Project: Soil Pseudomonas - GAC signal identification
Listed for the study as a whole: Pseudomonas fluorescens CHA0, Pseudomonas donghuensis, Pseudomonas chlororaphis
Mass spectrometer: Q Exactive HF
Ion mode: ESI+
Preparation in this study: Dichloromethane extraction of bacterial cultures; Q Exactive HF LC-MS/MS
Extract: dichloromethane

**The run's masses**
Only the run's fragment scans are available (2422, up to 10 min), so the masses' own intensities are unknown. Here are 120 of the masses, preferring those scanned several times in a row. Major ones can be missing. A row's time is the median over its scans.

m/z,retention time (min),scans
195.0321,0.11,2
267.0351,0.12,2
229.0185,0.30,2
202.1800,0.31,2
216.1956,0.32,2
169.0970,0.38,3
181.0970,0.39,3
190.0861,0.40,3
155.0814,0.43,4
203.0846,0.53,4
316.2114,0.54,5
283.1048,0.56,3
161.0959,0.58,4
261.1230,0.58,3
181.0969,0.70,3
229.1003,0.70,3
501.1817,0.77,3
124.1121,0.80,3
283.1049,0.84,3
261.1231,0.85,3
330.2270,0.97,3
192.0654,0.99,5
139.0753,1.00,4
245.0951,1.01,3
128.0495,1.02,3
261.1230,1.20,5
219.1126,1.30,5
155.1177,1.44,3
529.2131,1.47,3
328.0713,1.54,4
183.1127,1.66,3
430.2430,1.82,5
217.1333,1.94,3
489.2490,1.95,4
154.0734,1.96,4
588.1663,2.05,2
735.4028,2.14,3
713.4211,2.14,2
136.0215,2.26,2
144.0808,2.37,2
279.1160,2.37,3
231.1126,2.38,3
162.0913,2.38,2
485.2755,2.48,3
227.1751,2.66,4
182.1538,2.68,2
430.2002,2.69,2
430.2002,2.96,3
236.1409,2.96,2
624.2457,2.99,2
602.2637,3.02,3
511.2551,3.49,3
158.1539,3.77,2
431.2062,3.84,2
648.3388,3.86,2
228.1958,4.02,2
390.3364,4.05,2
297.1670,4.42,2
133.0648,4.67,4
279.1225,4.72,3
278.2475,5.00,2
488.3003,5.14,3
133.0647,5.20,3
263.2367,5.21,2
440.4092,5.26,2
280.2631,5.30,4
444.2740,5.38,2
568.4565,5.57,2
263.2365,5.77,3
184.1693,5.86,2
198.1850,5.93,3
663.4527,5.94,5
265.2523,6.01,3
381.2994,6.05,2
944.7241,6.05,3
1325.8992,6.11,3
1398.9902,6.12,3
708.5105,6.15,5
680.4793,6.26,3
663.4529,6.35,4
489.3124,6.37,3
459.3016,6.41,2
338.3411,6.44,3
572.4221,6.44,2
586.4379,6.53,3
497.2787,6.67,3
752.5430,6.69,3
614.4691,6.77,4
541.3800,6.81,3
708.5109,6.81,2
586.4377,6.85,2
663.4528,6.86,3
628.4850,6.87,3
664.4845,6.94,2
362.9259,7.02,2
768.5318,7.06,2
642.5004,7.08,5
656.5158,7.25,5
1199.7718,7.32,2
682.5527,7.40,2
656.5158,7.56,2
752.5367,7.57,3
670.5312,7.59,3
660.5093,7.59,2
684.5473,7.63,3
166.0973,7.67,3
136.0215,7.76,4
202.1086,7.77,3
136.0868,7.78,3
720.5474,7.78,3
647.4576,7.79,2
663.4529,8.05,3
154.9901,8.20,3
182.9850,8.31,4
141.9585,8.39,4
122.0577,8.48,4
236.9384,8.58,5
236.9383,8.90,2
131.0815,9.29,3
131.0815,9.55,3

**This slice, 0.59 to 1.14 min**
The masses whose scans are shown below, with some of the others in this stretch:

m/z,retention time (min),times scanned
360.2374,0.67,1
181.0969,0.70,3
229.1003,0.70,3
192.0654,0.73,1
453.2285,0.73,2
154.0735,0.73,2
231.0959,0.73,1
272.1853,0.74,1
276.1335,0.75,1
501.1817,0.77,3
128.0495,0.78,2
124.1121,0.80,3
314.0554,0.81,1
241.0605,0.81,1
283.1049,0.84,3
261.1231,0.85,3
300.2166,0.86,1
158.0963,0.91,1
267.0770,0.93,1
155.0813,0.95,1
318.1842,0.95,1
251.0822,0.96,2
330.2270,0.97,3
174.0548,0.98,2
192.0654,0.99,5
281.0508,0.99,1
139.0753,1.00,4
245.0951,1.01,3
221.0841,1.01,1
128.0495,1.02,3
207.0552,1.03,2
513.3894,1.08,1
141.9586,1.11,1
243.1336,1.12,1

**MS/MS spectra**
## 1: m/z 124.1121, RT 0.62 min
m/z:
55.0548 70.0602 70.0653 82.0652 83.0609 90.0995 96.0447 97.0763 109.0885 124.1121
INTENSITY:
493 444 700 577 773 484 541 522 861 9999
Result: Likely formula C8H13N ([M+H]+, ion C8H14N+).

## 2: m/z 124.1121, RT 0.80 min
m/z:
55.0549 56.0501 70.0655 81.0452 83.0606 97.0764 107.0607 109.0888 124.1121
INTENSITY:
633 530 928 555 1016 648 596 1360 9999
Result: Best ion formula, uncertain: C8H14N+. (p = 0.73).
Peak assignments:
124.1121 C8H14N+ (precursor)
70.0655 C4H8N+ loss of C4H6
56.0501 C3H6N+ loss of C5H8
55.0549 C4H7+ loss of C4H7N

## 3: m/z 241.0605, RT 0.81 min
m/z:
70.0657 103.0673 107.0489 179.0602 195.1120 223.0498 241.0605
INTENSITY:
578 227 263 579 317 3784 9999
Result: Likely formula C13H8N2O3 ([M+H]+, ion C13H9N2O3+). (p = 0.92).
Peak assignments:
241.0605 C13H9N2O3+ (precursor)
223.0498 C13H7N2O2+ loss of H2O
179.0602 C12H7N2+ loss of CH2O3
Candidates for C13H8N2O3 [M+H]+, with the chance of each:
11-oxopyrrolo[2,1-c][1,4]benzodiazepine-7-carboxylic acid, O=C(O)c1ccn2c(=O)c3ccccc3ncc12: 0.08
6-hydroxyphenazine-1-carboxylic acid, O=C(O)c1cccc2nc3c(O)cccc3nc12: 0.07
9-hydroxyphenazine-1-carboxylic acid, O=C(O)c1cccc2nc3cccc(O)c3nc12: 0.03
none of these: 0.82

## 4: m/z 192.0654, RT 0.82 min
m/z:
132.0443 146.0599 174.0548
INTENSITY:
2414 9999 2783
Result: [M+H]+ of C10H9NO3, probably (2-oxo-2,3-dihydro-1H-indol-3-yl)acetic acid, O=C(O)CC1C(O)=Nc2ccccc21. (p = 0.78).
Peak assignments:
174.0548 C10H8NO2+ loss of H2O
146.0599 C9H8NO+ loss of CH2O2
132.0443 C8H6NO+ from *C1C(O)=Nc2ccccc21
Candidates for C10H9NO3 [M+H]+, with the chance of each:
(2-oxo-2,3-dihydro-1H-indol-3-yl)acetic acid, O=C(O)CC1C(O)=Nc2ccccc21: 0.78
4-hydroxy-1,2-dihydroquinoline-2-carboxylic acid, O=C(O)C1C=C(O)c2ccccc2N1: 0.03
none of these: 0.19

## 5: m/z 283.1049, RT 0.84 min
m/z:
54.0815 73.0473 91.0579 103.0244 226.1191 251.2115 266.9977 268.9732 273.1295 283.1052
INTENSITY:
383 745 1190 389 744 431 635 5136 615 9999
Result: Ion formula C14H16N2NaO3+; adduct and structure open. This ion alone may not settle the call.

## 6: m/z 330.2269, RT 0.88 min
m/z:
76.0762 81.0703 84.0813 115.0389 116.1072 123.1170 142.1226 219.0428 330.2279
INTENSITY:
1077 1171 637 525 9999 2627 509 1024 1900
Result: Likely formula C17H31NO5 ([M+H]+, ion C17H32NO5+). (p = 0.96).
Peak assignments:
330.2279 C17H32NO5+ (precursor)
142.1226 C8H16NO+
123.1170 C9H15+
116.1072 C6H14NO+
115.0389 C5H7O3+
84.0813 C5H10N+
81.0703 C6H9+
76.0762 C3H10NO+
Candidates for C17H31NO5 [M+H]+, with the chance of each:
COCCN1C(C)(C)CC(OC(=O)CCCC(=O)O)CC1(C)C (in silico): 0.09
COCCN1C(C)(C)CC(OC(=O)CCC(=O)OC)CC1(C)C (in silico): 0.06
none of these: 0.85

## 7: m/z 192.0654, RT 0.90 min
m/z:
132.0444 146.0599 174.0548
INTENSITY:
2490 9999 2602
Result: [M+H]+ of C10H9NO3, probably (2-oxo-2,3-dihydro-1H-indol-3-yl)acetic acid, O=C(O)CC1C(O)=Nc2ccccc21. (p = 0.77). Class: Indoles and derivatives.
Peak assignments:
174.0548 C10H8NO2+ loss of H2O
146.0599 C9H8NO+ loss of CH2O2
132.0444 C8H6NO+ from *C1C(O)=Nc2ccccc21
Candidates for C10H9NO3 [M+H]+, with the chance of each:
(2-oxo-2,3-dihydro-1H-indol-3-yl)acetic acid, O=C(O)CC1C(O)=Nc2ccccc21: 0.77
4-hydroxy-1,2-dihydroquinoline-2-carboxylic acid, O=C(O)C1C=C(O)c2ccccc2N1: 0.03
none of these: 0.20

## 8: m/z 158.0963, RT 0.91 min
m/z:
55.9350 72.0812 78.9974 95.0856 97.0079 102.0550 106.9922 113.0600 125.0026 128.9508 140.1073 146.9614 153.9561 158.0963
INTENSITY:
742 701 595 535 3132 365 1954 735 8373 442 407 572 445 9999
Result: Not annotated.

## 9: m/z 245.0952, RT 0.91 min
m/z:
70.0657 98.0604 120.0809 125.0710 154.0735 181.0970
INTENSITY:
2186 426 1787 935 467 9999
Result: Likely formula C10H16N2O3S ([M+H]+, ion C10H17N2O3S+). (p = 1.00). Class: Carboxylic acids and derivatives.
Peak assignments:
181.0970 C9H13N2O2+ loss of CH4OS
125.0710 C6H9N2O+
120.0809 C8H10N+
98.0604 C5H8NO+
70.0657 C4H8N+
Candidates for C10H16N2O3S [M+H]+, with the chance of each:
Cyclo(L-Pro-OMet), C[S+]([O-])CCC1NC(=O)C2CCCN2C1=O: 0.34
none of these: 0.66

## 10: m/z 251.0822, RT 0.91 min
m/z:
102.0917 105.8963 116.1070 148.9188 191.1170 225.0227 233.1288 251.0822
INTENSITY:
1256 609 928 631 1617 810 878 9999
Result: Ion formula C10H16N2NaO2S+; adduct and structure open. This ion alone may not settle the call.

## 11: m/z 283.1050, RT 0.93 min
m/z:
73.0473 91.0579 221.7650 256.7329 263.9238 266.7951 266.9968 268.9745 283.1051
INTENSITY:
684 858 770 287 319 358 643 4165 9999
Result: Ion formula C14H16N2NaO3+; adduct and structure open. This ion alone may not settle the call.

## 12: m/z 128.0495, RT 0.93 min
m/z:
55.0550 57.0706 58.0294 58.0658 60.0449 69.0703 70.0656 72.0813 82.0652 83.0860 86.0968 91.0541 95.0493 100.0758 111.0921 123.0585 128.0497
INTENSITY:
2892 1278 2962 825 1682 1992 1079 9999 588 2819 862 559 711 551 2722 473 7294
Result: Not annotated.

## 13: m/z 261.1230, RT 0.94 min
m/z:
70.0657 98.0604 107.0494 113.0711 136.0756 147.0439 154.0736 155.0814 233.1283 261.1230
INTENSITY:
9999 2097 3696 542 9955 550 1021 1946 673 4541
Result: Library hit: cyclo(tyrosyl-prolyl); C14H16N2O3; [M+H]+; c1(O)ccc(CC2N=C(O)C3CCCN3C2=O)cc1. Isomers are not excluded.
Peak assignments:
261.1230 C14H17N2O3+ (precursor)
233.1283 C13H17N2O2+ loss of CO
155.0814 C7H11N2O2+ from *C1N=C(O)C2CCCN2C1=O
154.0736 C7H10N2O2+•
147.0439 C9H7O2+
136.0756 C8H10NO+ tyrosine immonium
113.0711 C5H9N2O+
107.0494 C7H7O+ hydroxybenzyl
98.0604 C5H8NO+
70.0657 C4H8N+ pyrrolinium (proline/pyrrolidine immonium)

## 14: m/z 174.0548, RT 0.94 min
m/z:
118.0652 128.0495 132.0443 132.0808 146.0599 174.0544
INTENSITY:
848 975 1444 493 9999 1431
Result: Elutes with scan 4, and the two masses fit one molecule, C10H9NO3, as [M+H]+ there and [M+H-H2O]+ here. That would make the ion C10H8NO2+.
Peak assignments:
174.0544 C10H8NO2+ (precursor)
146.0599 C9H8NO+ loss of CO
132.0443 C8H6NO+ loss of C2H2O
128.0495 C9H6N+ loss of CH2O2
118.0652 C8H8N+ loss of C2O2

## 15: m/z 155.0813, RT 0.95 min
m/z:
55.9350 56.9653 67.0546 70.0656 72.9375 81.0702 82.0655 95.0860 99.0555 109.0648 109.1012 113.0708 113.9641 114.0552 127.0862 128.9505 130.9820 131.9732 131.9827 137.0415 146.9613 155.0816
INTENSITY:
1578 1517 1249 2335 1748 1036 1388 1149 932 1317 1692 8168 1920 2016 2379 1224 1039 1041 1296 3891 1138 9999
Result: Ion formula C7H11N2O2+; adduct and structure open.

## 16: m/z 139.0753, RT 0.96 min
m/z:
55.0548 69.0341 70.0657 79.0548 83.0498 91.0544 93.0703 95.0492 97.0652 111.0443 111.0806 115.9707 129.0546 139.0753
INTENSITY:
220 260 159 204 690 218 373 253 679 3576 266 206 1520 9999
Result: Ion formula C8H11O2+; adduct and structure open. (p = 1.00).
Peak assignments:
139.0753 C8H11O2+ (precursor)
111.0806 C7H11O+ loss of CO
111.0443 C6H7O2+ loss of C2H4
97.0652 C6H9O+ loss of C2H2O
95.0492 C6H7O+ loss of C2H4O
93.0703 C7H9+ loss of CH2O2
91.0544 C7H7+ loss of CH4O2
83.0498 C5H7O+ loss of C3H4O
79.0548 C6H7+ loss of C2H4O2
69.0341 C4H5O+ loss of C4H6O
55.0548 C4H7+ loss of C4H4O2

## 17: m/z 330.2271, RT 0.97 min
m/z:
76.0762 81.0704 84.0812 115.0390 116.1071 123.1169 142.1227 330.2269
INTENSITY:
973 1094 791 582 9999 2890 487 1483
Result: Likely formula C17H31NO5 ([M+H]+, ion C17H32NO5+). (p = 0.97).
Peak assignments:
330.2269 C17H32NO5+ (precursor)
142.1227 C8H16NO+
123.1169 C9H15+
116.1071 C6H14NO+
115.0390 C5H7O3+
84.0812 C5H10N+
81.0704 C6H9+
76.0762 C3H10NO+
Candidates for C17H31NO5 [M+H]+, with the chance of each:
COCCN1C(C)(C)CC(OC(=O)CCCC(=O)O)CC1(C)C (in silico): 0.09
COCCN1C(C)(C)CC(OC(=O)CCC(=O)OC)CC1(C)C (in silico): 0.06
none of these: 0.85

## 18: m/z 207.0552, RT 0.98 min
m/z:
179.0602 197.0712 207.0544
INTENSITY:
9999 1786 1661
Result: phenazine-1-carboxylic acid, O=C(O)c1cccc2nc3ccccc3nc12; C13H8N2O2, [M+H-H2O]+. No standard was run. (p = 0.96).
Peak assignments:
207.0544 C13H7N2O+ (precursor)
179.0602 C12H7N2+ loss of CO
Candidates for C13H8N2O2 [M+H-H2O]+, with the chance of each:
phenazine-1-carboxylic acid, O=C(O)c1cccc2nc3ccccc3nc12: 0.96
none of these: 0.04

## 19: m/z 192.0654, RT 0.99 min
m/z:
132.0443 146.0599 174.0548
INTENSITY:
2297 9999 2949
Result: [M+H]+ of C10H9NO3, probably (2-oxo-2,3-dihydro-1H-indol-3-yl)acetic acid, O=C(O)CC1C(O)=Nc2ccccc21. (p = 0.78). Class: Indoles and derivatives.
Peak assignments:
174.0548 C10H8NO2+ loss of H2O
146.0599 C9H8NO+ loss of CH2O2
132.0443 C8H6NO+ from *C1C(O)=Nc2ccccc21
Candidates for C10H9NO3 [M+H]+, with the chance of each:
(2-oxo-2,3-dihydro-1H-indol-3-yl)acetic acid, O=C(O)CC1C(O)=Nc2ccccc21: 0.78
4-hydroxy-1,2-dihydroquinoline-2-carboxylic acid, O=C(O)C1C=C(O)c2ccccc2N1: 0.03
none of these: 0.19

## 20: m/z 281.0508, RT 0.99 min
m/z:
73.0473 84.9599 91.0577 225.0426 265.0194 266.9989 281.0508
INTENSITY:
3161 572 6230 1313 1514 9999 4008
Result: Likely siloxane background ion. (p = 0.95)

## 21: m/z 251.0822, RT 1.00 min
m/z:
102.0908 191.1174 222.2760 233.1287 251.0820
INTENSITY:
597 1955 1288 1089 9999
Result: Ion formula C10H16N2NaO2S+; adduct and structure open. This ion alone may not settle the call.

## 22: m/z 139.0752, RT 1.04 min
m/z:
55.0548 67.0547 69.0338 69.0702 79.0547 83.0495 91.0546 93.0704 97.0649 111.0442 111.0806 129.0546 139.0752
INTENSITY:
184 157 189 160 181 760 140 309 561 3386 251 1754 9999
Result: Ion formula C8H11O2+; adduct and structure open. (p = 1.00).
Peak assignments:
139.0752 C8H11O2+ (precursor)
111.0806 C7H11O+ loss of CO
111.0442 C6H7O2+ loss of C2H4
97.0649 C6H9O+ loss of C2H2O
93.0704 C7H9+ loss of CH2O2
91.0546 C7H7+ loss of CH4O2
83.0495 C5H7O+ loss of C3H4O
79.0547 C6H7+ loss of C2H4O2
69.0702 C5H9+ loss of C3H2O2
69.0338 C4H5O+ loss of C4H6O
67.0547 C5H7+ loss of C3H4O2
55.0548 C4H7+ loss of C4H4O2

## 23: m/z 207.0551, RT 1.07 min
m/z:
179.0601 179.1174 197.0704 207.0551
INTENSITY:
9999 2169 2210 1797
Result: [M+H-H2O]+ of C13H8N2O2, probably phenazine-1-carboxylic acid, O=C(O)c1cccc2nc3ccccc3nc12. A better scan would help confirm this. (p = 0.82).
Peak assignments:
207.0551 C13H7N2O+ (precursor)
179.0601 C12H7N2+ loss of CO
Candidates for C13H8N2O2 [M+H-H2O]+, with the chance of each:
phenazine-1-carboxylic acid, O=C(O)c1cccc2nc3ccccc3nc12: 0.82
none of these: 0.18

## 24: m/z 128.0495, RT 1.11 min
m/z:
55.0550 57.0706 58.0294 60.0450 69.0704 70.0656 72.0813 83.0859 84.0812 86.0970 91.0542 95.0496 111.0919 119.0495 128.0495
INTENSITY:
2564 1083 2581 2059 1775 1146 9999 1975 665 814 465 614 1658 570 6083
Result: Best ion formula, uncertain: C9H6N+. This ion alone may not settle the call. Much of the strong signal is not assigned to this ion.

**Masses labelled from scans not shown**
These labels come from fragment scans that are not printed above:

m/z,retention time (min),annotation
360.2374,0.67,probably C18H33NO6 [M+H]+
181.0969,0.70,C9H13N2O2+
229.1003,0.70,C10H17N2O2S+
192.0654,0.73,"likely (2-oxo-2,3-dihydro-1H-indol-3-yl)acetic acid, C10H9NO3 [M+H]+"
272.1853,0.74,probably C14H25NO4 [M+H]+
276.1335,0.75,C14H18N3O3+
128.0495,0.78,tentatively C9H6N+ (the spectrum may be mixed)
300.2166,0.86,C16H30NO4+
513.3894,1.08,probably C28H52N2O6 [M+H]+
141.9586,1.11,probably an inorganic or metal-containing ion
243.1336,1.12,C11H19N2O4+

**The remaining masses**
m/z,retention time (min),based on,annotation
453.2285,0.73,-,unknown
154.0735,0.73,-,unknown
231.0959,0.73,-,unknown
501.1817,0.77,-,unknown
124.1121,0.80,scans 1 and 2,probably C8H13N [M+H]+
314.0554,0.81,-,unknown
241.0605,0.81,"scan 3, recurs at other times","probably C13H8N2O3 [M+H]+ (perhaps background, or a peak's tail)"
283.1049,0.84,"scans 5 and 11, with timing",probably [M+Na]+ of the molecule that gives 261.1231 (putatively cyclo(tyrosyl-prolyl))
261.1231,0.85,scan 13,"putatively cyclo(tyrosyl-prolyl), C14H16N2O3 [M+H]+"
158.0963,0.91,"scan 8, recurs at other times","unknown (perhaps background, or a peak's tail)"
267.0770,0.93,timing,probably [M+Na]+ of the molecule that gives 245.0951 (C10H16N2O3S)
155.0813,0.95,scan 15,probably C7H11N2O2+
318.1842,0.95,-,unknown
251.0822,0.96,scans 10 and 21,probably C10H16N2NaO2S+
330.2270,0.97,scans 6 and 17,probably C17H31NO5 [M+H]+
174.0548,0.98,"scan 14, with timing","probably [M+H-H2O]+ of the molecule that gives 192.0654 (likely (2-oxo-2,3-dihydro-1H-indol-3-yl)acetic acid)"
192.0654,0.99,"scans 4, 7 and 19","likely (2-oxo-2,3-dihydro-1H-indol-3-yl)acetic acid, C10H9NO3 [M+H]+"
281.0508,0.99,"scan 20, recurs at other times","probably a siloxane background ion (perhaps background, or a peak's tail)"
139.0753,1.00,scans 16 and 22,C8H11O2+
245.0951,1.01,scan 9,probably C10H16N2O3S [M+H]+
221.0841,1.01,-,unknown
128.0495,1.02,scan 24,tentatively C9H6N+ (the spectrum may be mixed)
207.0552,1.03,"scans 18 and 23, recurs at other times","phenazine-1-carboxylic acid, C13H8N2O2 [M+H-H2O]+ (perhaps background, or a peak's tail)"

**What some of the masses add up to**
- At 0.85 min, 2 masses probably come from one molecule, putatively cyclo(tyrosyl-prolyl) (C14H16N2O3): 261.1231 [M+H]+ and 283.1049 [M+Na]+.
- At 0.99 min, 2 masses probably come from one molecule, likely (2-oxo-2,3-dihydro-1H-indol-3-yl)acetic acid (C10H9NO3): 192.0654 [M+H]+ and 174.0548 [M+H-H2O]+.
- At 1.01 min, 2 masses probably come from one molecule, C10H16N2O3S: 245.0951 [M+H]+ and 267.0770 [M+Na]+.